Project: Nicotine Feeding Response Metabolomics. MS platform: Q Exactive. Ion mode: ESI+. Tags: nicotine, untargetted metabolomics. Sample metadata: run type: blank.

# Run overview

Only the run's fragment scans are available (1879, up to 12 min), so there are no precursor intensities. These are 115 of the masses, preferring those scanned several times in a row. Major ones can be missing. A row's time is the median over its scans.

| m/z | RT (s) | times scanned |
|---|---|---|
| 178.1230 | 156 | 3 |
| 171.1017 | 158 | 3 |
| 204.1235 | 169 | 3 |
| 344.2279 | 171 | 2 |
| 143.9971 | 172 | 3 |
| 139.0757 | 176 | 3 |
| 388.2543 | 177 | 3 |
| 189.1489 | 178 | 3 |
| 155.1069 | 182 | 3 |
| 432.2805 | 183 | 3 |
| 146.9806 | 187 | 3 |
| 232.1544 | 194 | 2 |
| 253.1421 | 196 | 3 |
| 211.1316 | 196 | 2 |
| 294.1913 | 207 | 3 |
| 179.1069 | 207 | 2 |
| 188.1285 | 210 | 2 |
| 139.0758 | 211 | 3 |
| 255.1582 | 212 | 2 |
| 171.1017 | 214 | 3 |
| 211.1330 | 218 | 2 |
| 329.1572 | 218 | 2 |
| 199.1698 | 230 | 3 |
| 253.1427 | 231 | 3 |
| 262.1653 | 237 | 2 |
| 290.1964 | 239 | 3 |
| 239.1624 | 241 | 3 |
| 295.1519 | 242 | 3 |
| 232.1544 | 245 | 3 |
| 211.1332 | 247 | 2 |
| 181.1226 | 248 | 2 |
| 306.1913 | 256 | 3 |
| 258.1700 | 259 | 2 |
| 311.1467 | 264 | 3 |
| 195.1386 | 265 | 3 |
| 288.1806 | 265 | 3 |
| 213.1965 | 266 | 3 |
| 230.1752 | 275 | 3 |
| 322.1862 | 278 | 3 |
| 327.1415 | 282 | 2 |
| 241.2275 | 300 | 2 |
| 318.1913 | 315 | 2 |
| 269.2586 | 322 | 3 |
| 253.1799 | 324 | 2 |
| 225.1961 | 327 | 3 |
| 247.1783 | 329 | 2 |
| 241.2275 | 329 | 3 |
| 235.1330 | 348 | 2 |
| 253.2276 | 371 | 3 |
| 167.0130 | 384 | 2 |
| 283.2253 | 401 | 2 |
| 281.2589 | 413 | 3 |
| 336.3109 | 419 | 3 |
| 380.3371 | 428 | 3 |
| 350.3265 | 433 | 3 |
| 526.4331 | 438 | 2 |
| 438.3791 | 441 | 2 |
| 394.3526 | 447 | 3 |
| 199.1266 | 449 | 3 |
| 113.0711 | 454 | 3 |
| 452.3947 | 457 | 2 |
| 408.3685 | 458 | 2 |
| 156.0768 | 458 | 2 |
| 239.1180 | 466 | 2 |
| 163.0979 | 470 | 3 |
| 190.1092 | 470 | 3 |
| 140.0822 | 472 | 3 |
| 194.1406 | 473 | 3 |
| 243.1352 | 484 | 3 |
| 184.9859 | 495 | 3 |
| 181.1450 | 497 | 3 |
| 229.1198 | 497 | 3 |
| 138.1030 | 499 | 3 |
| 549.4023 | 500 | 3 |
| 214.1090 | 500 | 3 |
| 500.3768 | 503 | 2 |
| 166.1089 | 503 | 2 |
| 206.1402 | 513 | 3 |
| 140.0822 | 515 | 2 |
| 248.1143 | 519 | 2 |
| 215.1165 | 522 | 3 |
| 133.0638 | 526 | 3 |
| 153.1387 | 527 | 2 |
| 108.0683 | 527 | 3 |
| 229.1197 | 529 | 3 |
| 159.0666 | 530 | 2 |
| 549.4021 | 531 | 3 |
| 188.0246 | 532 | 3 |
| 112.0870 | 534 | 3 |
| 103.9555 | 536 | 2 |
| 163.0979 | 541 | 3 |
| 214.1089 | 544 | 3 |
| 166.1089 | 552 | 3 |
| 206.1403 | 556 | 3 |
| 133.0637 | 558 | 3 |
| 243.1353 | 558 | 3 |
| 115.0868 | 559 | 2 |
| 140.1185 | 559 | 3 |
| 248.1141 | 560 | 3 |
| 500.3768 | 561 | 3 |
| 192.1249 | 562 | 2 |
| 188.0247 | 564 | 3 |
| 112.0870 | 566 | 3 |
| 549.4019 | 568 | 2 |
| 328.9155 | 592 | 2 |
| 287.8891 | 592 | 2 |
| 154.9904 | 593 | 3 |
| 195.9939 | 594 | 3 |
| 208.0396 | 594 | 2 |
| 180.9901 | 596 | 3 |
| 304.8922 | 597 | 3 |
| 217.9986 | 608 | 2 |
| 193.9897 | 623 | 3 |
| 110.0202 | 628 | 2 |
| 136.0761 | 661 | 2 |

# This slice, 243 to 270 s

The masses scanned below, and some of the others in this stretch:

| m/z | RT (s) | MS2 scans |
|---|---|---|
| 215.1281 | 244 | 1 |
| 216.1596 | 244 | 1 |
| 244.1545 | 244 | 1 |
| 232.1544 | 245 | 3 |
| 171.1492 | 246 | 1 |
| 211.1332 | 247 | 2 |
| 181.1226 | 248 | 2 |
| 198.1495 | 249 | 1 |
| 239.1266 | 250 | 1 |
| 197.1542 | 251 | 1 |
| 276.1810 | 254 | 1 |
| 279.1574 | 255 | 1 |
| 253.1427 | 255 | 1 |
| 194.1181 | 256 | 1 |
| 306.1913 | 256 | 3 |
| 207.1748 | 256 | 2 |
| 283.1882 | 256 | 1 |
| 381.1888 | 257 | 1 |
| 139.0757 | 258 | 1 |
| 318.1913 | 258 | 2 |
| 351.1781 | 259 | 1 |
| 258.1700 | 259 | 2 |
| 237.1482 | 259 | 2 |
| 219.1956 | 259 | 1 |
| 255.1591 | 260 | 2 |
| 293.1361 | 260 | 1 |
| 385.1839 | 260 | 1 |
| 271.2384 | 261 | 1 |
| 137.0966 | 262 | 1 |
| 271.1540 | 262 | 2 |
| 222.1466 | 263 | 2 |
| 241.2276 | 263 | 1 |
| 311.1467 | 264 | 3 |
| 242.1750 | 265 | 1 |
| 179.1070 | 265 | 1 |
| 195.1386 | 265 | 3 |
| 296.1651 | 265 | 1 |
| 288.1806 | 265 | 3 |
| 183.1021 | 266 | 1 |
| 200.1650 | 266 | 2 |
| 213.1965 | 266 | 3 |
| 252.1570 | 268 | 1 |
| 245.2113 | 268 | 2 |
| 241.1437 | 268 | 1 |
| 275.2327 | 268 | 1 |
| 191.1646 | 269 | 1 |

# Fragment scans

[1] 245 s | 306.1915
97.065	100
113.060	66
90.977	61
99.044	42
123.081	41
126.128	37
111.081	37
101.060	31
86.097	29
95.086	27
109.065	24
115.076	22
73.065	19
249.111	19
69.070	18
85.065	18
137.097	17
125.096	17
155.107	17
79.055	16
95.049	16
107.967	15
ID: Tentative composition C14H28NO6+. (p = 0.81).
Peak assignments: 155.107 C9H15O2+; 137.097 C9H13O+; 126.128 C8H16N+; 125.096 C8H13O+; 115.076 C6H11O2+; 113.060 C6H9O2+; 111.081 C7H11O+; 109.065 C7H9O+; 101.060 C5H9O2+; 99.044 C5H7O2+; 97.065 C6H9O+; 95.086 C7H11+; 95.049 C6H7O+; 86.097 C5H12N+; 85.065 C5H9O+; 79.055 C6H7+; 73.065 C4H9O+; 69.070 C5H9+

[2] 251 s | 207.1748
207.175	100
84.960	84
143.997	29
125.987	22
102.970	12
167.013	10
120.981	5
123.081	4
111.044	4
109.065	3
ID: Tentative composition C14H23O+. The call may need more than this one scan. Some main peaks are unassigned, so the spectrum may be mixed.

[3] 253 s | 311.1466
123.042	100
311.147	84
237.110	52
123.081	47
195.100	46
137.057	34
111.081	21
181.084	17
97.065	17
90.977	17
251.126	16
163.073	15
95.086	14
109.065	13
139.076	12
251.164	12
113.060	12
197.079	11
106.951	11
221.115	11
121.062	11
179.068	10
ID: Tentative composition C14H24NaO6+. (p = 0.59).
Peak assignments: 311.147 C14H24NaO6+ precursor; 251.126 C12H20NaO4+ loss of C2H4O2; 237.110 C11H18NaO4+ loss of C3H6O2; 221.115 C11H18NaO3+ loss of C3H6O3; 197.079 C8H14NaO4+; 195.100 C9H16NaO3+; 181.084 C8H14NaO3+; 179.068 C8H12NaO3+; 163.073 C8H12NaO2+; 139.076 C8H11O2+; 137.057 C6H10NaO2+; 123.042 C5H8NaO2+; 121.062 C6H10NaO+; 113.060 C6H9O2+; 111.081 C7H11O+; 109.065 C7H9O+; 97.065 C6H9O+; 95.086 C7H11+

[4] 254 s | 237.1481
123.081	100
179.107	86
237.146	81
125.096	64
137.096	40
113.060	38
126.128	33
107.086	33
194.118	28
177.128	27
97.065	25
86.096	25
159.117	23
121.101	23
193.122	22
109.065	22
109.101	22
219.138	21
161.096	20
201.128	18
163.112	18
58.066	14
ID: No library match. No confident formula. Mass differences fit H2O to 219.138, 2 H2O to 201.128, C2H4O2 to 177.128. By mass alone: 163.112 C11H15O+, 159.117 C12H15+, 137.096 C9H13O+, 126.128 C8H16N+, 125.096 C8H13O+, 121.101 C9H13+, 113.060 C6H9O2+, 109.101 C8H13+, 109.065 C7H9O+, 107.086 C8H11+, 97.065 C6H9O+, 86.096 C5H12N+, 58.066 C3H8N+. Often a marker: 86.096 (leucine or isoleucine immonium); isomers are possible.

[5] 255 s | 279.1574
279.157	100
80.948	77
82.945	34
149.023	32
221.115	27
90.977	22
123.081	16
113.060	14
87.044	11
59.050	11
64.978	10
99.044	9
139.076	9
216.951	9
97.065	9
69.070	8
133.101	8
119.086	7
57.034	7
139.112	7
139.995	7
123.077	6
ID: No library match. No confident formula. By mass alone: 139.112 C9H15O+, 139.076 C8H11O2+, 133.101 C10H13+, 113.060 C6H9O2+, 99.044 C5H7O2+, 97.065 C6H9O+, 87.044 C4H7O2+, 69.070 C5H9+, 59.050 C3H7O+, 57.034 C3H5O+.

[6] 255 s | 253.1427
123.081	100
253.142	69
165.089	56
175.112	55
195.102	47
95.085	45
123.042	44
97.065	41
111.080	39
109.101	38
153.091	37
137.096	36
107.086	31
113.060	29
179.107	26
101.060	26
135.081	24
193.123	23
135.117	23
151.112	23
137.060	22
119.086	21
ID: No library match. No confident formula. Mass differences fit C6H10O4 to 107.086. By mass alone: 151.112 C10H15O+, 137.096 C9H13O+, 135.117 C10H15+, 135.081 C9H11O+, 119.086 C9H11+, 113.060 C6H9O2+, 111.080 C7H11O+, 109.101 C8H13+, 107.086 C8H11+, 101.060 C5H9O2+, 97.065 C6H9O+, 95.085 C7H11+.

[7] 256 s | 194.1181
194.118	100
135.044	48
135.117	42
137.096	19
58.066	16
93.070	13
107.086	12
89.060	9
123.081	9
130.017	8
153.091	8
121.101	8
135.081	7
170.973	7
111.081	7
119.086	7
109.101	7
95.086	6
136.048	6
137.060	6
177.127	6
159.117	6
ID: Tentative composition C11H16NO2+. (p = 0.80).
Peak assignments: 194.118 C11H16NO2+ precursor; 153.091 C9H13O2+ loss of C2H3N; 137.096 C9H13O+ loss of C2H3NO; 137.060 C8H9O2+ loss of C3H7N; 135.117 C10H15+ loss of CHNO2; 135.081 C9H11O+ loss of C2H5NO; 135.044 C8H7O2+ loss of C3H9N; 121.101 C9H13+ loss of C2H3NO2; 119.086 C9H11+ loss of C2H5NO2; 111.081 C7H11O+ loss of C4H5NO; 109.101 C8H13+ loss of C3H3NO2; 107.086 C8H11+ loss of C3H5NO2; 95.086 C7H11+ loss of C4H5NO2; 93.070 C7H9+; 58.066 C3H8N+

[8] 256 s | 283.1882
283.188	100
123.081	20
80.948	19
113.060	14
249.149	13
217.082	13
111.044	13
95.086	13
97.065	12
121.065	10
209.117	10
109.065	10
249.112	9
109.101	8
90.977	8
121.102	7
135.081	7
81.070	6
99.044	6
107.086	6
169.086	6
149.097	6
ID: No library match. No confident formula. By mass alone: 81.070 C6H9+.

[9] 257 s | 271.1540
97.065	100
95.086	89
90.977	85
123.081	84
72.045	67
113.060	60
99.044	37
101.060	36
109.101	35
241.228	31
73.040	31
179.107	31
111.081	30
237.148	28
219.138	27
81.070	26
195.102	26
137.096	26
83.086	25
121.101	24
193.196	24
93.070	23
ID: Tentative composition C14H23O5+. (p = 0.79).
Peak assignments: 195.102 C11H15O3+ loss of C3H8O2; 179.107 C11H15O2+ loss of C3H8O3; 137.096 C9H13O+; 121.101 C9H13+; 113.060 C6H9O2+; 111.081 C7H11O+; 109.101 C8H13+; 101.060 C5H9O2+; 99.044 C5H7O2+; 97.065 C6H9O+; 95.086 C7H11+; 93.070 C7H9+; 83.086 C6H11+; 81.070 C6H9+

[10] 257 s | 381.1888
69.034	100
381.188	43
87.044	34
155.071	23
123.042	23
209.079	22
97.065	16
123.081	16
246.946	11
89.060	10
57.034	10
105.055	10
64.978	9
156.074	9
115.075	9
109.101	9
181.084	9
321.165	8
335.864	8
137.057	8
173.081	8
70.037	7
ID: Tentative composition C18H30NaO7+. (p = 0.57).
Candidates for C18H30O7 [M+Na]+, with the chance of each: C=C(C)C(=O)OCCCC(=O)OC(C)CC(CC(O)CC)OC(C)=O (0.19); something else (0.81)
Peak assignments: 381.188 C18H30NaO7+ precursor; 209.079 C9H14NaO4+; 181.084 C8H14NaO3+; 173.081 C8H13O4+; 155.071 C8H11O3+; 137.057 C6H10NaO2+; 123.042 C5H8NaO2+; 115.075 C6H11O2+; 109.101 C8H13+; 105.055 C4H9O3+; 97.065 C6H9O+; 89.060 C4H9O2+; 87.044 C4H7O2+; 69.034 C4H5O+; 57.034 C3H5O+

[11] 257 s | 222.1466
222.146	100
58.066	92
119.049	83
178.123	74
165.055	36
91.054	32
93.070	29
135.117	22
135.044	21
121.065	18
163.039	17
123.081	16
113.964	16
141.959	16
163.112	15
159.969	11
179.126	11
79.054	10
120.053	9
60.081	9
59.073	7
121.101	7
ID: Ion formula C11H21NNaO2+; adduct and structure open. This ion alone may not settle the call.

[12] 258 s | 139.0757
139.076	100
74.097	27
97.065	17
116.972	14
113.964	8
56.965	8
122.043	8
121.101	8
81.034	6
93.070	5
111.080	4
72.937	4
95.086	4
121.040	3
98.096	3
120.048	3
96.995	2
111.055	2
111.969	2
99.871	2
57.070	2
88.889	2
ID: Tentative composition C8H11O2+. Possibly formed in the source.

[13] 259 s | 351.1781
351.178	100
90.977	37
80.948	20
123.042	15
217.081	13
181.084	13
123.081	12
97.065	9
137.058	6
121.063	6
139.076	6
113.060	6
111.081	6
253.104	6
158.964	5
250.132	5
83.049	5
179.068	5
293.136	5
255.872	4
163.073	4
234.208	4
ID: C17H28NaO6+; most likely C17H28O6 as [M+Na]+. No structure assigned. (p = 0.74).
Candidates for C17H28O6 [M+Na]+, with the chance of each: CCCCCCCCCCC(C(=O)O)C1(C(=O)O)CCC(=O)O1 (0.32); something else (0.68)
Peak assignments: 351.178 C17H28NaO6+ precursor; 293.136 C14H22NaO5+ loss of C3H6O; 253.104 C11H18NaO5+ loss of C6H10O; 181.084 C8H14NaO3+; 179.068 C8H12NaO3+; 163.073 C8H12NaO2+; 139.076 C8H11O2+; 137.058 C6H10NaO2+; 123.042 C5H8NaO2+; 121.063 C6H10NaO+; 113.060 C6H9O2+; 111.081 C7H11O+; 97.065 C6H9O+; 83.049 C5H7O+

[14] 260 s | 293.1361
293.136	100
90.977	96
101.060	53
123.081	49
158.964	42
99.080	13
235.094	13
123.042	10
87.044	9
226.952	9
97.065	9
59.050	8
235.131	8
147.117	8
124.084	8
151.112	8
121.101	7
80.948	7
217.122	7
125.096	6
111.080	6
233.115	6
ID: Tentative composition C14H22NaO5+. This ion alone may not settle the call. (p = 0.73).
Peak assignments: 293.136 C14H22NaO5+ precursor; 235.131 C12H20NaO3+ loss of C2H2O2; 235.094 C11H16NaO4+ loss of C3H6O; 233.115 C12H18NaO3+ loss of C2H4O2; 217.122 C14H17O2+; 151.112 C10H15O+; 147.117 C11H15+; 125.096 C8H13O+; 123.042 C5H8NaO2+; 121.101 C9H13+; 111.080 C7H11O+; 101.060 C5H9O2+; 99.080 C6H11O+; 97.065 C6H9O+; 87.044 C4H7O2+; 59.050 C3H7O+

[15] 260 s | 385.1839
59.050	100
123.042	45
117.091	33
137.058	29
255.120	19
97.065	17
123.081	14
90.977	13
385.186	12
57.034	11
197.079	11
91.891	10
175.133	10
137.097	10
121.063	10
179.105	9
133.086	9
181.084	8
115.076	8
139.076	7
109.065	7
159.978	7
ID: C17H30NaO8+; most likely C17H30O8 as [M+Na]+. No structure assigned. (p = 0.79).
Peak assignments: 385.186 C17H30NaO8+ precursor; 255.120 C11H20NaO5+; 197.079 C8H14NaO4+; 181.084 C8H14NaO3+; 179.105 C9H16NaO2+; 175.133 C9H19O3+; 139.076 C8H11O2+; 137.097 C9H13O+; 137.058 C6H10NaO2+; 133.086 C6H13O3+; 123.042 C5H8NaO2+; 121.063 C6H10NaO+; 117.091 C6H13O2+; 115.076 C6H11O2+; 109.065 C7H9O+; 97.065 C6H9O+; 59.050 C3H7O+; 57.034 C3H5O+

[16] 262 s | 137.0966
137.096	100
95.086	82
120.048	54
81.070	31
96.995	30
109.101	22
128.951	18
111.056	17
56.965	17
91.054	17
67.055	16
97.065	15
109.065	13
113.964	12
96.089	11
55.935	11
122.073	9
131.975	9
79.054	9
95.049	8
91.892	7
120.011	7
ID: C9H13O+; most likely C9H12O as [M+H]+. No structure assigned. (p = 0.76).
Candidates for C9H12O [M+H]+, with the chance of each: 1-Phenyl-1-propanol, CCC(O)c1ccccc1 (0.17); 2-Phenyl-2-propanol, CC(C)(O)c1ccccc1 (0.04); CC(CO)c1ccccc1 (0.03); 1-phenylpropan-2-ol, CC(O)Cc1ccccc1 (0.03); something else (0.73)
Peak assignments: 137.096 C9H13O+ precursor; 122.073 C8H10O+•; 109.101 C8H13+ loss of CO; 109.065 C7H9O+ loss of C2H4; 97.065 C6H9O+ loss of C3H4; 95.086 C7H11+ loss of C2H2O; 95.049 C6H7O+ loss of C3H6; 91.054 C7H7+ loss of C2H6O; 81.070 C6H9+ loss of C3H4O; 79.054 C6H7+ loss of C3H6O; 67.055 C5H7+ loss of C4H6O

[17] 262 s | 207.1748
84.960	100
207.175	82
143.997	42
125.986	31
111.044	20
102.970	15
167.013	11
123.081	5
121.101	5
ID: Ion formula C14H23O+; adduct and structure open. A better scan would help confirm this. Some main peaks are unassigned, so the spectrum may be mixed.

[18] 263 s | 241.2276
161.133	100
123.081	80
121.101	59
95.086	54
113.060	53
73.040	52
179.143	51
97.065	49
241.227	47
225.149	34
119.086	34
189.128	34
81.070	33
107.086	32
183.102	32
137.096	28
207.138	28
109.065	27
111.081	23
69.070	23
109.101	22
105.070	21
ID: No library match. Candidate ion formulas, none certain: C14H29N2O+ 0.10. By mass alone: 111.081 C7H11O+, 109.101 C8H13+, 97.065 C6H9O+, 95.086 C7H11+, 81.070 C6H9+, 73.040 C2H5N2O+, 69.070 C5H9+.

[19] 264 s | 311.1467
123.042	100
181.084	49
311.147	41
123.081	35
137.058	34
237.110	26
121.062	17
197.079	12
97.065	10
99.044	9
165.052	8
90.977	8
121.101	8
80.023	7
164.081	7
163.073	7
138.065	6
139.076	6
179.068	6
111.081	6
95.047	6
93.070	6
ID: C14H24NaO6+; most likely C14H24O6 as [M+Na]+. No structure assigned. This ion alone may not settle the call. (p = 0.85).
Peak assignments: 311.147 C14H24NaO6+ precursor; 237.110 C11H18NaO4+ loss of C3H6O2; 197.079 C8H14NaO4+; 181.084 C8H14NaO3+; 179.068 C8H12NaO3+; 165.052 C7H10NaO3+; 163.073 C8H12NaO2+; 139.076 C8H11O2+; 137.058 C6H10NaO2+; 123.042 C5H8NaO2+; 121.101 C9H13+; 121.062 C6H10NaO+; 111.081 C7H11O+; 99.044 C5H7O2+; 97.065 C6H9O+; 95.047 C4H8NaO+; 93.070 C7H9+

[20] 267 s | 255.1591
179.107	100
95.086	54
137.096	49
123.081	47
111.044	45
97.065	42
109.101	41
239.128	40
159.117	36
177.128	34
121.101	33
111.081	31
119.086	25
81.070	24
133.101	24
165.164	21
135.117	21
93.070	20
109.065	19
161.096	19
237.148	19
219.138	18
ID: Ion formula C14H23O4+; adduct and structure open. (p = 1.00).
Peak assignments: 239.128 C13H19O4+ loss of CH4; 237.148 C14H21O3+ loss of H2O; 219.138 C14H19O2+ loss of 2 H2O; 179.107 C11H15O2+ loss of C3H8O2; 177.128 C12H17O+ loss of C2H6O3; 165.164 C12H21+ loss of C2H2O4; 161.096 C11H13O+; 159.117 C12H15+; 137.096 C9H13O+; 135.117 C10H15+; 133.101 C10H13+; 121.101 C9H13+; 119.086 C9H11+; 111.081 C7H11O+; 111.044 C6H7O2+; 109.101 C8H13+; 109.065 C7H9O+; 97.065 C6H9O+; 95.086 C7H11+; 93.070 C7H9+; 81.070 C6H9+

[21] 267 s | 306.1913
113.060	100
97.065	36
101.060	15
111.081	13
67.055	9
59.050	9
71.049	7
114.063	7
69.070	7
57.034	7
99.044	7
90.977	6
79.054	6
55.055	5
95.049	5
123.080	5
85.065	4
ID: C14H28NO6+; most likely C14H24O6 as [M+NH4]+. No structure assigned. (p = 0.97).
Peak assignments: 113.060 C6H9O2+; 111.081 C7H11O+; 101.060 C5H9O2+; 99.044 C5H7O2+; 97.065 C6H9O+; 95.049 C6H7O+; 85.065 C5H9O+; 79.054 C6H7+; 71.049 C4H7O+; 69.070 C5H9+; 67.055 C5H7+; 59.050 C3H7O+; 57.034 C3H5O+; 55.055 C4H7+

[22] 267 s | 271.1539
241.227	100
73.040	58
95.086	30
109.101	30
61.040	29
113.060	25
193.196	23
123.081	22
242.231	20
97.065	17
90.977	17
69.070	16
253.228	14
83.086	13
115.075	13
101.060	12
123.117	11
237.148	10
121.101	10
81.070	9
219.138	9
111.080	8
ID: Tentative composition C14H23O5+. A better scan would help confirm this. Some main peaks are unassigned, so the spectrum may be mixed.

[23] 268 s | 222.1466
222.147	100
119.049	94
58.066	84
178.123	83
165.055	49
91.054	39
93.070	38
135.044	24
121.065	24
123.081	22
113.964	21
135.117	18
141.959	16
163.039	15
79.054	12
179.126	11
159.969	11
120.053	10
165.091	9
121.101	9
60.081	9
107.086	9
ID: Ion formula C11H21NNaO2+; adduct and structure open. This ion alone may not settle the call.

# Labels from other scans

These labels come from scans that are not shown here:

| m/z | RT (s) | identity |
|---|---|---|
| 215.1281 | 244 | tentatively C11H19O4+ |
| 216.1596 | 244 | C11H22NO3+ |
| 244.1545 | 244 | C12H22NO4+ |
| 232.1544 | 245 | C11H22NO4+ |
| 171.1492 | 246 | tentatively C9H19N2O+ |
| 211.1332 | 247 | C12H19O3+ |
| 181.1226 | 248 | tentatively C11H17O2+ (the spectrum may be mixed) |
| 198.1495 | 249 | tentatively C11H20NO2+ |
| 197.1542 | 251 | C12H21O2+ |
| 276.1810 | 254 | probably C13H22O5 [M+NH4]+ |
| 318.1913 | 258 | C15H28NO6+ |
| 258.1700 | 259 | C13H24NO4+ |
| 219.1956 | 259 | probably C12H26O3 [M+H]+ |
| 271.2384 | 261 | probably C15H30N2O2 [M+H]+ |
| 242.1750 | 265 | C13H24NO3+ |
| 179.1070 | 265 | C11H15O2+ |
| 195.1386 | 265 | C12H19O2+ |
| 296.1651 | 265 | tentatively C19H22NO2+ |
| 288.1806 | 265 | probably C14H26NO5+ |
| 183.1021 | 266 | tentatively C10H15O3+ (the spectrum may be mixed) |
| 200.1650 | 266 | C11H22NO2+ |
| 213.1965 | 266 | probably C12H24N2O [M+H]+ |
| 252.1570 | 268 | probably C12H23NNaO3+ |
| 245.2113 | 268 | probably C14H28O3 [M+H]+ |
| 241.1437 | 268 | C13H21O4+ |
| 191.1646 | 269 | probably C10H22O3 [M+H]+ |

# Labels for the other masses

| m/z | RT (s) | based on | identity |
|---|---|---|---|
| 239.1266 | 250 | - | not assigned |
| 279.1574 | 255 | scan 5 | not assigned |
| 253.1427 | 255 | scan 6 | not assigned |
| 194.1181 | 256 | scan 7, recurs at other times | tentatively C11H16NO2+ (perhaps background, or a peak's tail) |
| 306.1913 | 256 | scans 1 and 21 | probably C14H24O6 [M+NH4]+ |
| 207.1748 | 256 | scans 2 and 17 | tentatively C14H23O+ (the spectrum may be mixed) |
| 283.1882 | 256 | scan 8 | not assigned |
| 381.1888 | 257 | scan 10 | tentatively C18H30NaO7+ |
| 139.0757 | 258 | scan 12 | tentatively C8H11O2+ |
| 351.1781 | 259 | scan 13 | probably C17H28O6 [M+Na]+ |
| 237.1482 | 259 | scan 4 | not assigned |
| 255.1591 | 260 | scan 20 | C14H23O4+ |
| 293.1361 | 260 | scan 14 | tentatively C14H22NaO5+ |
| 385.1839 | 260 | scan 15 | probably C17H30O8 [M+Na]+ |
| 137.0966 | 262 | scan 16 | probably C9H12O [M+H]+ |
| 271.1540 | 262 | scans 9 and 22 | tentatively C14H23O5+ |
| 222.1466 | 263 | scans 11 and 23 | probably C11H21NNaO2+ |
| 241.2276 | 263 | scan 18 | not assigned |
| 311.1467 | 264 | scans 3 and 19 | probably C14H24O6 [M+Na]+ |
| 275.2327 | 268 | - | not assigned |